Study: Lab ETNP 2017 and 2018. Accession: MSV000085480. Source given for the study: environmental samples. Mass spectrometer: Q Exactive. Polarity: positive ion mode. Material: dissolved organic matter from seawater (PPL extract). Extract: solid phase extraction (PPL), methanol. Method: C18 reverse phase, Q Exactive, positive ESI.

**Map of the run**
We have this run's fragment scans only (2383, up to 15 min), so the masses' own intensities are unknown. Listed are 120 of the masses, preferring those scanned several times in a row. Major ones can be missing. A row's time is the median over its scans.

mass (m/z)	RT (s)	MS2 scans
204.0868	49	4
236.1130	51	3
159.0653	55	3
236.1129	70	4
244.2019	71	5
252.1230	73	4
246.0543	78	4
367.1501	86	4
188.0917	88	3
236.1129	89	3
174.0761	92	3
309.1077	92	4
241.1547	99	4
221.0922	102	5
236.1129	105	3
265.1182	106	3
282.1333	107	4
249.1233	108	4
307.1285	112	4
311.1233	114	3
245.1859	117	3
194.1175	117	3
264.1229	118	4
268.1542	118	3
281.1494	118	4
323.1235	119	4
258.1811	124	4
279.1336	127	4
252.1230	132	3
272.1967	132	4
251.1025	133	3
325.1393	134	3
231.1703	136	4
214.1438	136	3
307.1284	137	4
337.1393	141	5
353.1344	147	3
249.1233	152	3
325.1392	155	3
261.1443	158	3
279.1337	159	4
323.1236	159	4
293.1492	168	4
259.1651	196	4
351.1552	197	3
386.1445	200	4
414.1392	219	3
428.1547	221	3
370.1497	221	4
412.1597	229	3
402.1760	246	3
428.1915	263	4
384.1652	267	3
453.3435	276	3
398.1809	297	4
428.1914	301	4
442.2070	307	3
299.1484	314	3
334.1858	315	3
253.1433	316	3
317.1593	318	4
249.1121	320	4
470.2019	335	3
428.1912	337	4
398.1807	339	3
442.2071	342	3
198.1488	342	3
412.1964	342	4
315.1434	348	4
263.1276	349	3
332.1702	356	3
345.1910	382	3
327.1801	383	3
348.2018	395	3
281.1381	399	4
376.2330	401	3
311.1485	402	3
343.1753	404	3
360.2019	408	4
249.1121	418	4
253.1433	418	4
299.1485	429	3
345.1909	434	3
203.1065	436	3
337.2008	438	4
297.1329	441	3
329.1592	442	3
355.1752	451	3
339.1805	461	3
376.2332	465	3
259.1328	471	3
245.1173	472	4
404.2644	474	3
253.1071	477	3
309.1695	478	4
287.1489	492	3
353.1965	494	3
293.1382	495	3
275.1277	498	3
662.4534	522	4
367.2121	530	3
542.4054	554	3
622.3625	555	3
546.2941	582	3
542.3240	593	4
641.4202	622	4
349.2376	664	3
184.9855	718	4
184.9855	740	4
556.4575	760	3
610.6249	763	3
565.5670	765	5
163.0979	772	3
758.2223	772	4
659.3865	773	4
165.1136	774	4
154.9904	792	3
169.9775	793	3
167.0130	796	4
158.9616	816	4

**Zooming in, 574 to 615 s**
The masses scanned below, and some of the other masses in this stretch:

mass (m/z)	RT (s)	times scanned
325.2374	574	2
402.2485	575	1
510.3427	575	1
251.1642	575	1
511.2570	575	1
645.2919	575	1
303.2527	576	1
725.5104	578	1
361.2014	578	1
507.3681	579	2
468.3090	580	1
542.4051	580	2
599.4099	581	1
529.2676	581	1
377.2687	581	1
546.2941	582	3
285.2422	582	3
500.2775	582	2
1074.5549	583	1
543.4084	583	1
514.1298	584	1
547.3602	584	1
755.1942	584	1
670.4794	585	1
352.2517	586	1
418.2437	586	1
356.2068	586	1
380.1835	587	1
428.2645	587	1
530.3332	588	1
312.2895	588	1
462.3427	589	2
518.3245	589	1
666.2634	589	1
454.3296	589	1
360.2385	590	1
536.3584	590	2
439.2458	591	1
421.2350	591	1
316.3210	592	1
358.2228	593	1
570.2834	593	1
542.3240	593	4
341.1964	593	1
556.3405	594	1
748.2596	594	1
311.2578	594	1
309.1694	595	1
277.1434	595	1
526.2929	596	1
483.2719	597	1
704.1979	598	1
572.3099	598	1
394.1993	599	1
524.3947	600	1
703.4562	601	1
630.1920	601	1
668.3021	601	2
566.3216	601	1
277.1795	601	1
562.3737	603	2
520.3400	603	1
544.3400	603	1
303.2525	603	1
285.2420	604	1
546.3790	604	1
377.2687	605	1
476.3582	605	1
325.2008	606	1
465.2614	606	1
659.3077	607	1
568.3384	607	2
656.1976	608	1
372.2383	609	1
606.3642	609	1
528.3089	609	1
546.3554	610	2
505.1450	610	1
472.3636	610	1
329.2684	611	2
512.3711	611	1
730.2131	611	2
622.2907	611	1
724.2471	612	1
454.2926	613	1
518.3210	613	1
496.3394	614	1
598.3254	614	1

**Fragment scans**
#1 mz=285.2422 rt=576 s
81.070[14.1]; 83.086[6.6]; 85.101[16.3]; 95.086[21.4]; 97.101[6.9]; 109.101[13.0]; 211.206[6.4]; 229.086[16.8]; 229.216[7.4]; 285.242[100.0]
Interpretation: Ion formula C17H33O3+; adduct and structure open. Confidence 1.00.
Annotated peaks:
- 285.242 precursor
- 229.216 C14H29O2+ loss of C3H4O
- 211.206 C14H27O+ loss of C3H6O2
- 109.101 C8H13+
- 97.101 C7H13+
- 95.086 C7H11+
- 85.101 C6H13+
- 83.086 C6H11+
- 81.070 C6H9+

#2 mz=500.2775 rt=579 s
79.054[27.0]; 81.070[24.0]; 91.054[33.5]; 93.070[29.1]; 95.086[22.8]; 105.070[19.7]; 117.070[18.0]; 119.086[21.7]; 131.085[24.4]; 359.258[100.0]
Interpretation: [M+H]+ of LPE 20:5, C25H42NO7P (rule-based lipid annotation).
Annotated peaks:
- 359.258 C23H35O3+
- 131.085 C10H11+
- 119.086 C9H11+
- 117.070 C9H9+
- 105.070 C8H9+
- 95.086 C7H11+
- 93.070 C7H9+
- 91.054 C7H7+
- 81.070 C6H9+
- 79.054 C6H7+

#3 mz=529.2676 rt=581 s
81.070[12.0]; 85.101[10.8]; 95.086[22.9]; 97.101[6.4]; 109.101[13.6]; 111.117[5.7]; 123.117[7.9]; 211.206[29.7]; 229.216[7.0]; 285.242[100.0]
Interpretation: Probably SQMG 14:0, C23H44O11S, as [M+H]+. Confidence 0.83.
Annotated peaks:
- 285.242 C17H33O3+
- 229.216 C14H29O2+
- 211.206 C14H27O+
- 123.117 C9H15+
- 111.117 C8H15+
- 109.101 C8H13+
- 97.101 C7H13+
- 95.086 C7H11+
- 85.101 C6H13+
- 81.070 C6H9+

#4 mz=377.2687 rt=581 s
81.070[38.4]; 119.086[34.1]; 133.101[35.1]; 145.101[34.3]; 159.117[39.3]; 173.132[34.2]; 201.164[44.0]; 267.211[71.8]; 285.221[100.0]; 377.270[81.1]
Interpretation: Ion formula C23H37O4+; adduct and structure open. Confidence 1.00.
Annotated peaks:
- 377.270 precursor
- 285.221 C20H29O+ loss of C3H8O3
- 267.211 C20H27+
- 201.164 C15H21+
- 173.132 C13H17+
- 159.117 C12H15+
- 145.101 C11H13+
- 133.101 C10H13+
- 119.086 C9H11+
- 81.070 C6H9+

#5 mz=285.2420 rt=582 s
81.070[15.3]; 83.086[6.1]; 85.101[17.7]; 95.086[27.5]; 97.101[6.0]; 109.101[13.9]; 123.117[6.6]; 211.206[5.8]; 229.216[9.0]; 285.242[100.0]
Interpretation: Ion formula C17H33O3+; adduct and structure open. Confidence 1.00.
Annotated peaks:
- 285.242 precursor
- 229.216 C14H29O2+ loss of C3H4O
- 211.206 C14H27O+ loss of C3H6O2
- 123.117 C9H15+
- 109.101 C8H13+
- 97.101 C7H13+
- 95.086 C7H11+
- 85.101 C6H13+
- 83.086 C6H11+
- 81.070 C6H9+

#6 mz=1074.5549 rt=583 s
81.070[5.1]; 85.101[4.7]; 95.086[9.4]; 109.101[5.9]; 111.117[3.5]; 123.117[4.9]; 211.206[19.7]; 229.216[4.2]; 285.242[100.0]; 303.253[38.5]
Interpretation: Elutes with scan 3, and together they fit one molecule, C23H44O11S, as [M+H]+ there and [2M+NH4]+ here. Probably SQMG 14:0, C23H44O11S, as [2M+NH4]+. This ion alone may not settle the call. Confidence 0.77.
Annotated peaks:
- 303.253 C17H35O4+
- 285.242 C17H33O3+
- 229.216 C14H29O2+
- 211.206 C14H27O+
- 123.117 C9H15+
- 109.101 C8H13+
- 95.086 C7H11+
- 85.101 C6H13+
- 81.070 C6H9+

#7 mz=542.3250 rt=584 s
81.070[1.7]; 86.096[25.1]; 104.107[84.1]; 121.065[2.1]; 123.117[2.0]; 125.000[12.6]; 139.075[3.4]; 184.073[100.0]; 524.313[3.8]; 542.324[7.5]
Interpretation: [M+H]+ of LPC 20:5, C28H48NO7P (rule-based lipid annotation).
Annotated peaks:
- 542.324 precursor
- 184.073 C5H15NO4P+
- 125.000 C2H6O4P+
- 104.107 C5H14NO+
- 86.096 C5H12N+

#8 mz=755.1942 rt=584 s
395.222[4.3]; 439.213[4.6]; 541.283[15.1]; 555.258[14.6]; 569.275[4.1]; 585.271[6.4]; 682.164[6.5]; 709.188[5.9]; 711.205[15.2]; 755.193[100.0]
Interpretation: Mass differences fit CO2 to 711.205, CH2O2 to 709.188. No formula scored well. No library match.

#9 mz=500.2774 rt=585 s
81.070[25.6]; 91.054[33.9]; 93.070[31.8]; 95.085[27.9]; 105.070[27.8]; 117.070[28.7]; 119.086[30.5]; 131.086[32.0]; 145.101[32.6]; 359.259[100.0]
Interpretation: LPE 20:5, C25H42NO7P, [M+H]+; lysophosphatidylethanolamine by its class-specific fragments.
Annotated peaks:
- 359.259 C23H35O3+
- 145.101 C11H13+
- 131.086 C10H11+
- 119.086 C9H11+
- 117.070 C9H9+
- 105.070 C8H9+
- 95.085 C7H11+
- 93.070 C7H9+
- 91.054 C7H7+
- 81.070 C6H9+

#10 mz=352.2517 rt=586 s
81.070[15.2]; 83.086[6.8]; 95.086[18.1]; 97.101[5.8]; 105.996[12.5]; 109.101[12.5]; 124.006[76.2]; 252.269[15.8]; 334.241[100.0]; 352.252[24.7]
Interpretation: C17H38NO4S+; most likely C17H37NO4S as [M+H]+. No structure assigned. Confidence 0.99.
Annotated peaks:
- 352.252 precursor
- 334.241 C17H36NO3S+ loss of H2O
- 252.269 C17H34N+
- 124.006 C2H6NO3S+
- 109.101 C8H13+
- 105.996 C2H4NO2S+
- 97.101 C7H13+
- 95.086 C7H11+
- 83.086 C6H11+
- 81.070 C6H9+

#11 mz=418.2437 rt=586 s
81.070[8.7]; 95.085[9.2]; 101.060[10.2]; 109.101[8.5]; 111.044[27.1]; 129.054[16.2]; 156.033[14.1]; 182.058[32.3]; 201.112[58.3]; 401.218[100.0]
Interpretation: Ion formula C20H36NO8+; adduct and structure open. Confidence 1.00.
Annotated peaks:
- 401.218 C20H33O8+ loss of NH3
- 201.112 C10H17O4+
- 182.058 C9H10O4+•
- 129.054 C6H9O3+
- 111.044 C6H7O2+
- 109.101 C8H13+
- 101.060 C5H9O2+
- 95.085 C7H11+
- 81.070 C6H9+

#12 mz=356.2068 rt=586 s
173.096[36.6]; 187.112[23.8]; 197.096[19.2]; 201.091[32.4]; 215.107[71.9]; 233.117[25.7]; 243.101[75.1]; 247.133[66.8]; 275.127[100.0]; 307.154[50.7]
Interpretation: C18H30NO6+; most likely C18H26O6 as [M+NH4]+. No structure assigned. Confidence 0.99.
Annotated peaks:
- 307.154 C17H23O5+
- 275.127 C16H19O4+
- 247.133 C15H19O3+
- 243.101 C15H15O3+
- 187.112 C13H15O+
- 173.096 C12H13O+

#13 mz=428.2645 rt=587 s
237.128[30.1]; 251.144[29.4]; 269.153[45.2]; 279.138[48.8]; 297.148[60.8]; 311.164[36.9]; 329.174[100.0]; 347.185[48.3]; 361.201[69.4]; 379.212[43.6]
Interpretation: C22H38NO7+; most likely C22H34O7 as [M+NH4]+. No structure assigned. Confidence 0.99.
Annotated peaks:
- 379.212 C21H31O6+
- 361.201 C21H29O5+
- 347.185 C20H27O5+
- 329.174 C20H25O4+
- 311.164 C20H23O3+
- 297.148 C19H21O3+

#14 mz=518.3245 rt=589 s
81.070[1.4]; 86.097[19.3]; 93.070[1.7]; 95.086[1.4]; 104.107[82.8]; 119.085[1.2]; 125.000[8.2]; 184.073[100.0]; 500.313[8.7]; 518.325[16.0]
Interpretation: Fragments are those of a lysophosphatidylcholine. Mass fits LPC 18:3, C26H48NO7P, as [M+H]+.
Annotated peaks:
- 518.325 precursor
- 500.313 C26H47NO6P+ loss of H2O
- 184.073 C5H15NO4P+
- 125.000 C2H6O4P+
- 104.107 C5H14NO+
- 86.097 C5H12N+

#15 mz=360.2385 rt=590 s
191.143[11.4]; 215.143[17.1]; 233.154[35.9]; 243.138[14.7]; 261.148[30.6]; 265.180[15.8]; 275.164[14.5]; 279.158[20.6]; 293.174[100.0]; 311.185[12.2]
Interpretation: C18H34NO6+; most likely C18H30O6 as [M+NH4]+. No structure assigned. Confidence 0.96.
Annotated peaks:
- 311.185 C17H27O5+
- 293.174 C17H25O4+
- 279.158 C16H23O4+
- 275.164 C17H23O3+
- 265.180 C16H25O3+
- 261.148 C16H21O3+
- 243.138 C16H19O2+
- 233.154 C15H21O2+
- 215.143 C15H19O+
- 191.143 C13H19O+

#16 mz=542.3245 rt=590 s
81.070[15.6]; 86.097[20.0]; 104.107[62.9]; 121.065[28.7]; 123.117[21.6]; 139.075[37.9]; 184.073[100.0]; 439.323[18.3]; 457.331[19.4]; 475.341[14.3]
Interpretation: Lipid: LPC 20:5 (C28H48NO7P, [M+H]+).
Annotated peaks:
- 184.073 C5H15NO4P+
- 139.075 C8H11O2+
- 123.117 C9H15+
- 121.065 C8H9O+
- 104.107 C5H14NO+
- 86.097 C5H12N+
- 81.070 C6H9+

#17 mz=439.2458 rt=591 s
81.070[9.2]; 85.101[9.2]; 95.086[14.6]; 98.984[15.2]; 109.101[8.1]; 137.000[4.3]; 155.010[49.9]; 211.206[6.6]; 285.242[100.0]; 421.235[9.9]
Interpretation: Ion formula C20H40O8P+; adduct and structure open. Confidence 0.97.
Annotated peaks:
- 421.235 C20H38O7P+ loss of H2O
- 285.242 C17H33O3+
- 211.206 C14H27O+
- 155.010 C3H8O5P+
- 137.000 C3H6O4P+
- 109.101 C8H13+
- 98.984 H4O4P+
- 95.086 C7H11+
- 85.101 C6H13+
- 81.070 C6H9+

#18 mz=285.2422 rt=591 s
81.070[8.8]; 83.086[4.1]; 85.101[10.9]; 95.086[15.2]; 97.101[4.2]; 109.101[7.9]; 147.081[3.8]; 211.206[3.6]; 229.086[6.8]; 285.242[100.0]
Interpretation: Ion formula C17H33O3+; adduct and structure open. Confidence 1.00.
Annotated peaks:
- 285.242 precursor
- 211.206 C14H27O+ loss of C3H6O2
- 109.101 C8H13+
- 97.101 C7H13+
- 95.086 C7H11+
- 85.101 C6H13+
- 83.086 C6H11+
- 81.070 C6H9+

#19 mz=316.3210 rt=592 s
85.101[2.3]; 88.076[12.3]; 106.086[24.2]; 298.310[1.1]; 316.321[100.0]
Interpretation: Ion formula C19H42NO2+; adduct and structure open. Confidence 1.00.
Annotated peaks:
- 316.321 precursor
- 298.310 C19H40NO+ loss of H2O
- 85.101 C6H13+

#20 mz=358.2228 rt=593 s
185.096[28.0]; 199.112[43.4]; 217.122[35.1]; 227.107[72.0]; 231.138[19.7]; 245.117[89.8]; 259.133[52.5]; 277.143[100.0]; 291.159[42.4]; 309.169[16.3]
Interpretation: C18H32NO6+; most likely C18H28O6 as [M+NH4]+. No structure assigned. Confidence 0.98.
Annotated peaks:
- 309.169 C17H25O5+
- 291.159 C17H23O4+
- 277.143 C16H21O4+
- 259.133 C16H19O3+
- 245.117 C15H17O3+
- 231.138 C15H19O2+
- 227.107 C15H15O2+
- 185.096 C13H13O+

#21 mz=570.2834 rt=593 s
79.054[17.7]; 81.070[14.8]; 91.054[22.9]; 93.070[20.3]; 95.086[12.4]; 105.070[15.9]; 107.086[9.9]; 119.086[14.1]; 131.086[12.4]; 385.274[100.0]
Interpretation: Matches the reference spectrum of LPS 22:6: C28H44NO9P, ion [M+H]+.
Annotated peaks:
- 385.274 C25H37O3+
- 131.086 C10H11+
- 119.086 C9H11+
- 107.086 C8H11+
- 105.070 C8H9+
- 95.086 C7H11+
- 93.070 C7H9+
- 91.054 C7H7+

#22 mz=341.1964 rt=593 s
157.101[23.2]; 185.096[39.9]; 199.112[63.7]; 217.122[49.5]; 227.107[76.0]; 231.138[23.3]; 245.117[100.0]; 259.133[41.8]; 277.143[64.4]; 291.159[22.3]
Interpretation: Comes out with scan 20, and the two masses fit one molecule, C18H28O6, as [M+NH4]+ there and [M+H]+ here. So this ion is probably C18H29O6+.
Annotated peaks:
- 291.159 C17H23O4+
- 277.143 C16H21O4+
- 259.133 C16H19O3+
- 245.117 C15H17O3+
- 231.138 C15H19O2+
- 227.107 C15H15O2+
- 185.096 C13H13O+
- 157.101 C12H13+

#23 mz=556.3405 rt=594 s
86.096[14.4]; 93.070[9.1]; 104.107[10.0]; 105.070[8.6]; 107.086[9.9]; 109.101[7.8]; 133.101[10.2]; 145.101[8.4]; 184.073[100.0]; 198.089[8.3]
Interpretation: Level 3: LPC 21:5 | C29H50NO7P | [M+H]+.
Annotated peaks:
- 198.089 C6H17NO4P+
- 184.073 C5H15NO4P+
- 145.101 C11H13+
- 133.101 C10H13+
- 109.101 C8H13+
- 107.086 C8H11+
- 105.070 C8H9+
- 104.107 C5H14NO+
- 93.070 C7H9+
- 86.096 C5H12N+

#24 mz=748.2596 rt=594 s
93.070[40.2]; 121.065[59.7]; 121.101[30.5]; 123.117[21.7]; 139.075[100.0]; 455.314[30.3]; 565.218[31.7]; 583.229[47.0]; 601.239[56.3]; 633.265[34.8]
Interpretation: Small ions: 139.075 C8H11O2+, 123.117 C9H15+, 121.101 C9H13+, 121.065 C8H9O+, 93.070 C7H9+. No formula scored well. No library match.

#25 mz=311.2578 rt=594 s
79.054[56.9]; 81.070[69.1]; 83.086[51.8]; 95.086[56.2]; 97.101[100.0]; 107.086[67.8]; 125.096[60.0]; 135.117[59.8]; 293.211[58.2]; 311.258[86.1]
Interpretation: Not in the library, but it fragments like FA 20:2 offset by +1.9793 = +O -CH2. Likely C19H34O3, observed as [M+H]+. The formula is firmer than the structure.
Annotated peaks:
- 311.258 precursor
- 135.117 C10H15+
- 125.096 C8H13O+
- 107.086 C8H11+
- 97.101 C7H13+
- 95.086 C7H11+
- 83.086 C6H11+
- 81.070 C6H9+
- 79.054 C6H7+

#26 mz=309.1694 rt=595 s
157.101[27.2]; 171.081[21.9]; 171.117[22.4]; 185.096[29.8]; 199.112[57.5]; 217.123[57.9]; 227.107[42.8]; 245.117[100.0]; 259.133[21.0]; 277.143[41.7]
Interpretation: Ion formula C17H25O5+; adduct and structure open. Confidence 1.00.
Annotated peaks:
- 277.143 C16H21O4+ loss of CH4O
- 259.133 C16H19O3+
- 245.117 C15H17O3+
- 227.107 C15H15O2+
- 217.123 C14H17O2+ loss of C3H8O3
- 199.112 C14H15O+
- 171.117 C13H15+
- 157.101 C12H13+

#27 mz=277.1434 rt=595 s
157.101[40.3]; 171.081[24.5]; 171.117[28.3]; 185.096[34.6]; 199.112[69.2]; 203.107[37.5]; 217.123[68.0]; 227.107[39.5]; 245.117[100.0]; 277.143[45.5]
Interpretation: Ion formula C16H21O4+; adduct and structure open. Confidence 1.00.
Annotated peaks:
- 277.143 precursor
- 245.117 C15H17O3+ loss of CH4O
- 227.107 C15H15O2+
- 217.123 C14H17O2+ loss of C2H4O2
- 203.107 C13H15O2+ loss of C3H6O2
- 199.112 C14H15O+ loss of C2H6O3
- 185.096 C13H13O+ loss of C3H8O3
- 171.117 C13H15+
- 171.081 C12H11O+
- 157.101 C12H13+

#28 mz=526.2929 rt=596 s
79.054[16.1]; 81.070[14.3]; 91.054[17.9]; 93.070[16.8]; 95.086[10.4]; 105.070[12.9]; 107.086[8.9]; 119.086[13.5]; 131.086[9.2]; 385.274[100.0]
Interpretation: LPE 22:6, C27H44NO7P, [M+H]+; lysophosphatidylethanolamine by its class-specific fragments.
Annotated peaks:
- 385.274 C25H37O3+
- 131.086 C10H11+
- 119.086 C9H11+
- 107.086 C8H11+
- 105.070 C8H9+
- 95.086 C7H11+
- 93.070 C7H9+
- 91.054 C7H7+
- 81.070 C6H9+
- 79.054 C6H7+

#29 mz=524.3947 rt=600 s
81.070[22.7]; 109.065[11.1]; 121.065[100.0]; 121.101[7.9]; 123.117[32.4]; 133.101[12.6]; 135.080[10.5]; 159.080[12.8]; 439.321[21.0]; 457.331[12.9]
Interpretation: Ion formula probably C30H54NO6+. Confidence 0.73.
Annotated peaks:
- 457.331 C29H45O4+
- 439.321 C29H43O3+
- 159.080 C11H11O+
- 135.080 C9H11O+
- 133.101 C10H13+
- 123.117 C9H15+
- 121.101 C9H13+
- 121.065 C8H9O+
- 109.065 C7H9O+
- 81.070 C6H9+

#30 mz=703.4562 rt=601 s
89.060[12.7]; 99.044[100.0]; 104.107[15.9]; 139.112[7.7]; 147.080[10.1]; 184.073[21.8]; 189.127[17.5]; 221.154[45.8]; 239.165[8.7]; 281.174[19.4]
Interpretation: Small ions: 139.112 C9H15O+, 104.107 C5H14NO+, 99.044 C5H7O2+, 89.060 C4H9O2+. No formula scored well. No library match.

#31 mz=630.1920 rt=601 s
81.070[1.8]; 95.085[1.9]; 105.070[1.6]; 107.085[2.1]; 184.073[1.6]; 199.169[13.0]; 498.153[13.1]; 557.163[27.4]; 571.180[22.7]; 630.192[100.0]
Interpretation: Small ions: 107.085 C8H11+, 105.070 C8H9+, 95.085 C7H11+, 81.070 C6H9+. No formula scored well. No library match.

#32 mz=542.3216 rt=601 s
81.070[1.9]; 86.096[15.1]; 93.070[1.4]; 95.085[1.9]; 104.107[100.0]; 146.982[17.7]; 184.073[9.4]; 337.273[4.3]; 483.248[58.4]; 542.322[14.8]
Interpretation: C26H50NNaO7P+; most likely C26H50NO7P as [M+Na]+. No structure assigned. Confidence 0.99.
Annotated peaks:
- 542.322 precursor
- 483.248 C23H41NaO7P+ loss of C3H9N
- 337.273 C21H37O3+
- 146.982 C2H5NaO4P+
- 104.107 C5H14NO+
- 86.096 C5H12N+

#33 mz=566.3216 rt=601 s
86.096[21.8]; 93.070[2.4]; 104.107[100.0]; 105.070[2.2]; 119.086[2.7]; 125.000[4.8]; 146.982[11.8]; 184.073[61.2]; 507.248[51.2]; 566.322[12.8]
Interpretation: C28H50NNaO7P+; most likely C28H50NO7P as [M+Na]+. No structure assigned. Confidence 0.96. Likely class: Glycerophospholipids.
Annotated peaks:
- 566.322 precursor
- 507.248 C25H41NaO7P+ loss of C3H9N
- 146.982 C2H5NaO4P+
- 104.107 C5H14NO+
- 86.096 C5H12N+

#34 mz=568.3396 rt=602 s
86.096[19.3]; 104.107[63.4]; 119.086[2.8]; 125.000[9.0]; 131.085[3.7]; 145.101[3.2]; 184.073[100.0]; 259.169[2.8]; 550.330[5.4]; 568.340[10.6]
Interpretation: Level 3: LPC 22:6 | C30H50NO7P | [M+H]+.
Annotated peaks:
- 568.340 precursor
- 550.330 C30H49NO6P+ loss of H2O
- 184.073 C5H15NO4P+
- 125.000 C2H6O4P+
- 104.107 C5H14NO+
- 86.096 C5H12N+

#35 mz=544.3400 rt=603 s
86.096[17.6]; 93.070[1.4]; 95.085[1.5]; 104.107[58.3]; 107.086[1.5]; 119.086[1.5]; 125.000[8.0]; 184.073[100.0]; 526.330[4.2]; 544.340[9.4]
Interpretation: Comes out with scan 33, and the two masses fit one molecule, C28H50NO7P, as [M+Na]+ there and [M+H]+ here. Fragments are those of a lysophosphatidylcholine. Mass fits LPC 20:4, C28H50NO7P, as [M+H]+.
Annotated peaks:
- 544.340 precursor
- 526.330 C28H49NO6P+ loss of H2O
- 184.073 C5H15NO4P+
- 125.000 C2H6O4P+
- 104.107 C5H14NO+
- 86.096 C5H12N+

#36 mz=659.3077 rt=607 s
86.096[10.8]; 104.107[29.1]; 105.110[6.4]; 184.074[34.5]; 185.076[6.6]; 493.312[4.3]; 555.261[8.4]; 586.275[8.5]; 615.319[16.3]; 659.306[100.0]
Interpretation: Mass differences fit CO2 to 615.319. Small ions: 104.107 C5H14NO+, 86.096 C5H12N+. No formula scored well. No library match.

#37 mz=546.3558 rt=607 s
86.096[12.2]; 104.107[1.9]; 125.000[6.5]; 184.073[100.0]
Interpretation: Ion formula C28H53NO7P+; adduct and structure open. Confidence 0.99. Likely class: Glycerophospholipids.
Annotated peaks:
- 184.073 C5H15NO4P+
- 125.000 C2H6O4P+
- 86.096 C5H12N+

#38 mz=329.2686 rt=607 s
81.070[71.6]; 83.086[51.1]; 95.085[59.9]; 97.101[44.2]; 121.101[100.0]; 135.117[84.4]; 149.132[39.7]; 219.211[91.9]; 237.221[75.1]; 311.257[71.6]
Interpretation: C19H37O4+; most likely C19H36O4 as [M+H]+. No structure assigned. Confidence 0.99.
Annotated peaks:
- 311.257 C19H35O3+ loss of H2O
- 237.221 C16H29O+ loss of C3H8O3
- 219.211 C16H27+
- 149.132 C11H17+
- 135.117 C10H15+
- 121.101 C9H13+
- 97.101 C7H13+
- 95.085 C7H11+
- 83.086 C6H11+
- 81.070 C6H9+

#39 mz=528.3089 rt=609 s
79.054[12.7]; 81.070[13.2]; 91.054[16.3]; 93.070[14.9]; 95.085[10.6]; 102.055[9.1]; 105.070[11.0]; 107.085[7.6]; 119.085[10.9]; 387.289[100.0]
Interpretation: Lipid: LPE 22:5 (C27H46NO7P, [M+H]+).
Annotated peaks:
- 387.289 C25H39O3+
- 119.085 C9H11+
- 107.085 C8H11+
- 105.070 C8H9+
- 102.055 C4H8NO2+
- 95.085 C7H11+
- 93.070 C7H9+
- 91.054 C7H7+
- 81.070 C6H9+
- 79.054 C6H7+

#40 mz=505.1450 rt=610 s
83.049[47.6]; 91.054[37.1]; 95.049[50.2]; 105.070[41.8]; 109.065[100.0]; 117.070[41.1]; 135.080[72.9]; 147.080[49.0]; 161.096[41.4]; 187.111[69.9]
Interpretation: Small ions: 135.080 C9H11O+, 117.070 C9H9+, 109.065 C7H9O+, 105.070 C8H9+, 95.049 C6H7O+, 91.054 C7H7+, 83.049 C5H7O+. No formula scored well. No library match.

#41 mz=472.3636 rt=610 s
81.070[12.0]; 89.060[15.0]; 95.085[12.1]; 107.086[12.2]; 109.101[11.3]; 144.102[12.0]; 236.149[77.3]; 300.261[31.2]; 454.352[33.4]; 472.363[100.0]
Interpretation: Level 3: LDGTS 16:1 | C26H49NO6 | [M+H]+.
Annotated peaks:
- 472.363 precursor
- 454.352 C26H48NO5+ loss of H2O
- 236.149 C10H22NO5+
- 144.102 C7H14NO2+
- 109.101 C8H13+
- 107.086 C8H11+
- 95.085 C7H11+
- 81.070 C6H9+

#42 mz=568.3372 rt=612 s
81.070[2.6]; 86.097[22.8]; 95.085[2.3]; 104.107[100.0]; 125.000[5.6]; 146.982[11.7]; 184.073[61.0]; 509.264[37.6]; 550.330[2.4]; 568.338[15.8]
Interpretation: C28H52NNaO7P+; most likely C28H52NO7P as [M+Na]+. No structure assigned. Confidence 0.70.
Annotated peaks:
- 568.338 precursor
- 509.264 C25H43NaO7P+ loss of C3H9N
- 146.982 C2H5NaO4P+
- 104.107 C5H14NO+
- 86.097 C5H12N+

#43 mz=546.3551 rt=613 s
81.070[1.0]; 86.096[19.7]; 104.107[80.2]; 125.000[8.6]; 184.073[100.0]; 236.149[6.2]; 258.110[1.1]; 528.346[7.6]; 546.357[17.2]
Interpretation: Appears at about the same time as scan 42, and together they fit one molecule, C28H52NO7P, as [M+Na]+ there and [M+H]+ here. Fragments are those of a lysophosphatidylcholine. Mass fits LPC 20:3, C28H52NO7P, as [M+H]+.
Annotated peaks:
- 546.357 precursor
- 528.346 C28H51NO6P+ loss of H2O
- 184.073 C5H15NO4P+
- 125.000 C2H6O4P+
- 104.107 C5H14NO+
- 86.096 C5H12N+

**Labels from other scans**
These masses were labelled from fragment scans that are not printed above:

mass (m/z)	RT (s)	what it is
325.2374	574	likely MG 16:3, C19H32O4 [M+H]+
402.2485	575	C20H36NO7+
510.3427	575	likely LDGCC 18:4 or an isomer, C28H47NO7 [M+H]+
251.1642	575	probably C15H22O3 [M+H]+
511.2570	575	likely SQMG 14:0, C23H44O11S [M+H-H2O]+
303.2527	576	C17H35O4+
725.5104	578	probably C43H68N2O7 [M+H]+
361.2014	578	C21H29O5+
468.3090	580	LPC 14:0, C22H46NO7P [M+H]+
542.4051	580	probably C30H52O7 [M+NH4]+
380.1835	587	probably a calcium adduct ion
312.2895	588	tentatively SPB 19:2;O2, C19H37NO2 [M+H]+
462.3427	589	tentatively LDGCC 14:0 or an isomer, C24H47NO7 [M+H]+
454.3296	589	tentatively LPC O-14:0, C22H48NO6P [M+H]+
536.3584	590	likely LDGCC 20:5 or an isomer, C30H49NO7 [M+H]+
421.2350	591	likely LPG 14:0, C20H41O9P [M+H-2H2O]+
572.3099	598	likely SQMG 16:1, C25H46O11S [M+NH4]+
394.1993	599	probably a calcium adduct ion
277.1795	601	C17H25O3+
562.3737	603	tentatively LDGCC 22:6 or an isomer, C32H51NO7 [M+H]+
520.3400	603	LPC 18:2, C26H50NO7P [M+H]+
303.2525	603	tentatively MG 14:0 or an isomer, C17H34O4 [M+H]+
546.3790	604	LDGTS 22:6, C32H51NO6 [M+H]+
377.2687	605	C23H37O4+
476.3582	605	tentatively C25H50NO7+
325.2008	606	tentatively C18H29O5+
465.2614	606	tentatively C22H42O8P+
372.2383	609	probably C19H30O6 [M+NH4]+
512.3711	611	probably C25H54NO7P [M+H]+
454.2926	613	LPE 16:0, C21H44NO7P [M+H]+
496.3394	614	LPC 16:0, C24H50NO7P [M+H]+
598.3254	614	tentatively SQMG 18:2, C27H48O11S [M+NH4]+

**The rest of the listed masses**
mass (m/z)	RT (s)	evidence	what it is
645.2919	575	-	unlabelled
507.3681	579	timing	probably [M+H-H2O]+ of the molecule that gives 542.4051 (C30H52O7)
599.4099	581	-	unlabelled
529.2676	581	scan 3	likely SQMG 14:0, C23H44O11S [M+H]+
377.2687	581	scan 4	C23H37O4+
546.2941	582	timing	probably [M+NH4]+ of the molecule that gives 529.2676 (likely SQMG 14:0)
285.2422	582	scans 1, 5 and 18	C17H33O3+
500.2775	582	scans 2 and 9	LPE 20:5, C25H42NO7P [M+H]+
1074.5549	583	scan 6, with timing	probably [2M+NH4]+ of the molecule that gives 529.2676 (likely SQMG 14:0)
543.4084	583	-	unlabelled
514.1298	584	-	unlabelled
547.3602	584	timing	probably [M+Na]+ of the molecule that gives 542.4051 (C30H52O7)
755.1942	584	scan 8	unlabelled
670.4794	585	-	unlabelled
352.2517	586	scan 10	probably C17H37NO4S [M+H]+
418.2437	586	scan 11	C20H36NO8+
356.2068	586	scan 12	probably C18H26O6 [M+NH4]+
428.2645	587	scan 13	probably C22H34O7 [M+NH4]+
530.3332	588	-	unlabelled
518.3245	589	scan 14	LPC 18:3, C26H48NO7P [M+H]+
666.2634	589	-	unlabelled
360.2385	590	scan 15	probably C18H30O6 [M+NH4]+
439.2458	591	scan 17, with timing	probably [M+H-H2O]+ of the molecule that gives 421.2350 (likely LPG 14:0)
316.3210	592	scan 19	C19H42NO2+
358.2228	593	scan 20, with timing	probably [M+NH4]+ of the molecule that gives 341.1964 (C18H28O6)
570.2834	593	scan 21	putatively LPS 22:6, C28H44NO9P [M+H]+
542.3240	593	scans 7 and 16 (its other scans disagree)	LPC 20:5, C28H48NO7P [M+H]+
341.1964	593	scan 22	probably C18H28O6 [M+H]+
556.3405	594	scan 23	LPC 21:5, C29H50NO7P [M+H]+
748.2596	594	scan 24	unlabelled
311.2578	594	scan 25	probably C19H34O3 [M+H]+
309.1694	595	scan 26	C17H25O5+
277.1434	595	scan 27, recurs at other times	C16H21O4+ (perhaps background, or a peak's tail)
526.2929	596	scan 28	LPE 22:6, C27H44NO7P [M+H]+
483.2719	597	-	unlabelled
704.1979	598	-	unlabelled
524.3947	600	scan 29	tentatively C30H54NO6+
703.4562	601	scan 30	unlabelled
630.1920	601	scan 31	unlabelled
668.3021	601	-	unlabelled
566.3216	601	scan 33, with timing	probably [M+Na]+ of the molecule that gives 544.3400 (LPC 20:4)
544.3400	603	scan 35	LPC 20:4, C28H50NO7P [M+H]+
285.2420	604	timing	probably [M+H-H2O]+ of the molecule that gives 303.2525 (tentatively MG 14:0 or an isomer)
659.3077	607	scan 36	unlabelled
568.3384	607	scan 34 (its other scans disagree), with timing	LPC 22:6, C30H50NO7P [M+H]+, though it may just be [M+Na]+ of the molecule that gives 546.3554 (LPC 20:3)
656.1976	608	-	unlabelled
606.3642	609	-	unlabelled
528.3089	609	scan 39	LPE 22:5, C27H46NO7P [M+H]+
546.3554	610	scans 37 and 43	LPC 20:3, C28H52NO7P [M+H]+
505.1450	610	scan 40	unlabelled
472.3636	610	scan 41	LDGTS 16:1, C26H49NO6 [M+H]+
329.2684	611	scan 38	probably C19H36O4 [M+H]+
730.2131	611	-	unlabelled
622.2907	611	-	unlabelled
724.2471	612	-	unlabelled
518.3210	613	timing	probably [M+Na]+ of the molecule that gives 496.3394 (LPC 16:0)

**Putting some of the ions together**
- At 580 s, 3 masses probably come from one molecule, C30H52O7: 542.4051 [M+NH4]+, 547.3602 [M+Na]+ and 507.3681 [M+H-H2O]+.
- At 581 s, 3 masses probably come from one molecule, likely SQMG 14:0 (C23H44O11S): 529.2676 [M+H]+, 546.2941 [M+NH4]+ and 1074.5549 [2M+NH4]+.
- At 591 s, 2 masses probably come from one molecule, likely LPG 14:0 (C20H41O9P): 421.2350 [M+H-2H2O]+ and 439.2458 [M+H-H2O]+.
- At 593 s, 2 masses probably come from one molecule, C18H28O6: 341.1964 [M+H]+ and 358.2228 [M+NH4]+.
- At 603 s, 2 masses probably come from one molecule, LPC 20:4 (C28H50NO7P): 544.3400 [M+H]+ and 566.3216 [M+Na]+.
- At 603 s, 2 masses probably come from one molecule, tentatively MG 14:0 or an isomer (C17H34O4): 303.2525 [M+H]+ and 285.2420 [M+H-H2O]+.
- At 614 s, 2 masses probably come from one molecule, LPC 16:0 (C24H50NO7P): 496.3394 [M+H]+ and 518.3210 [M+Na]+.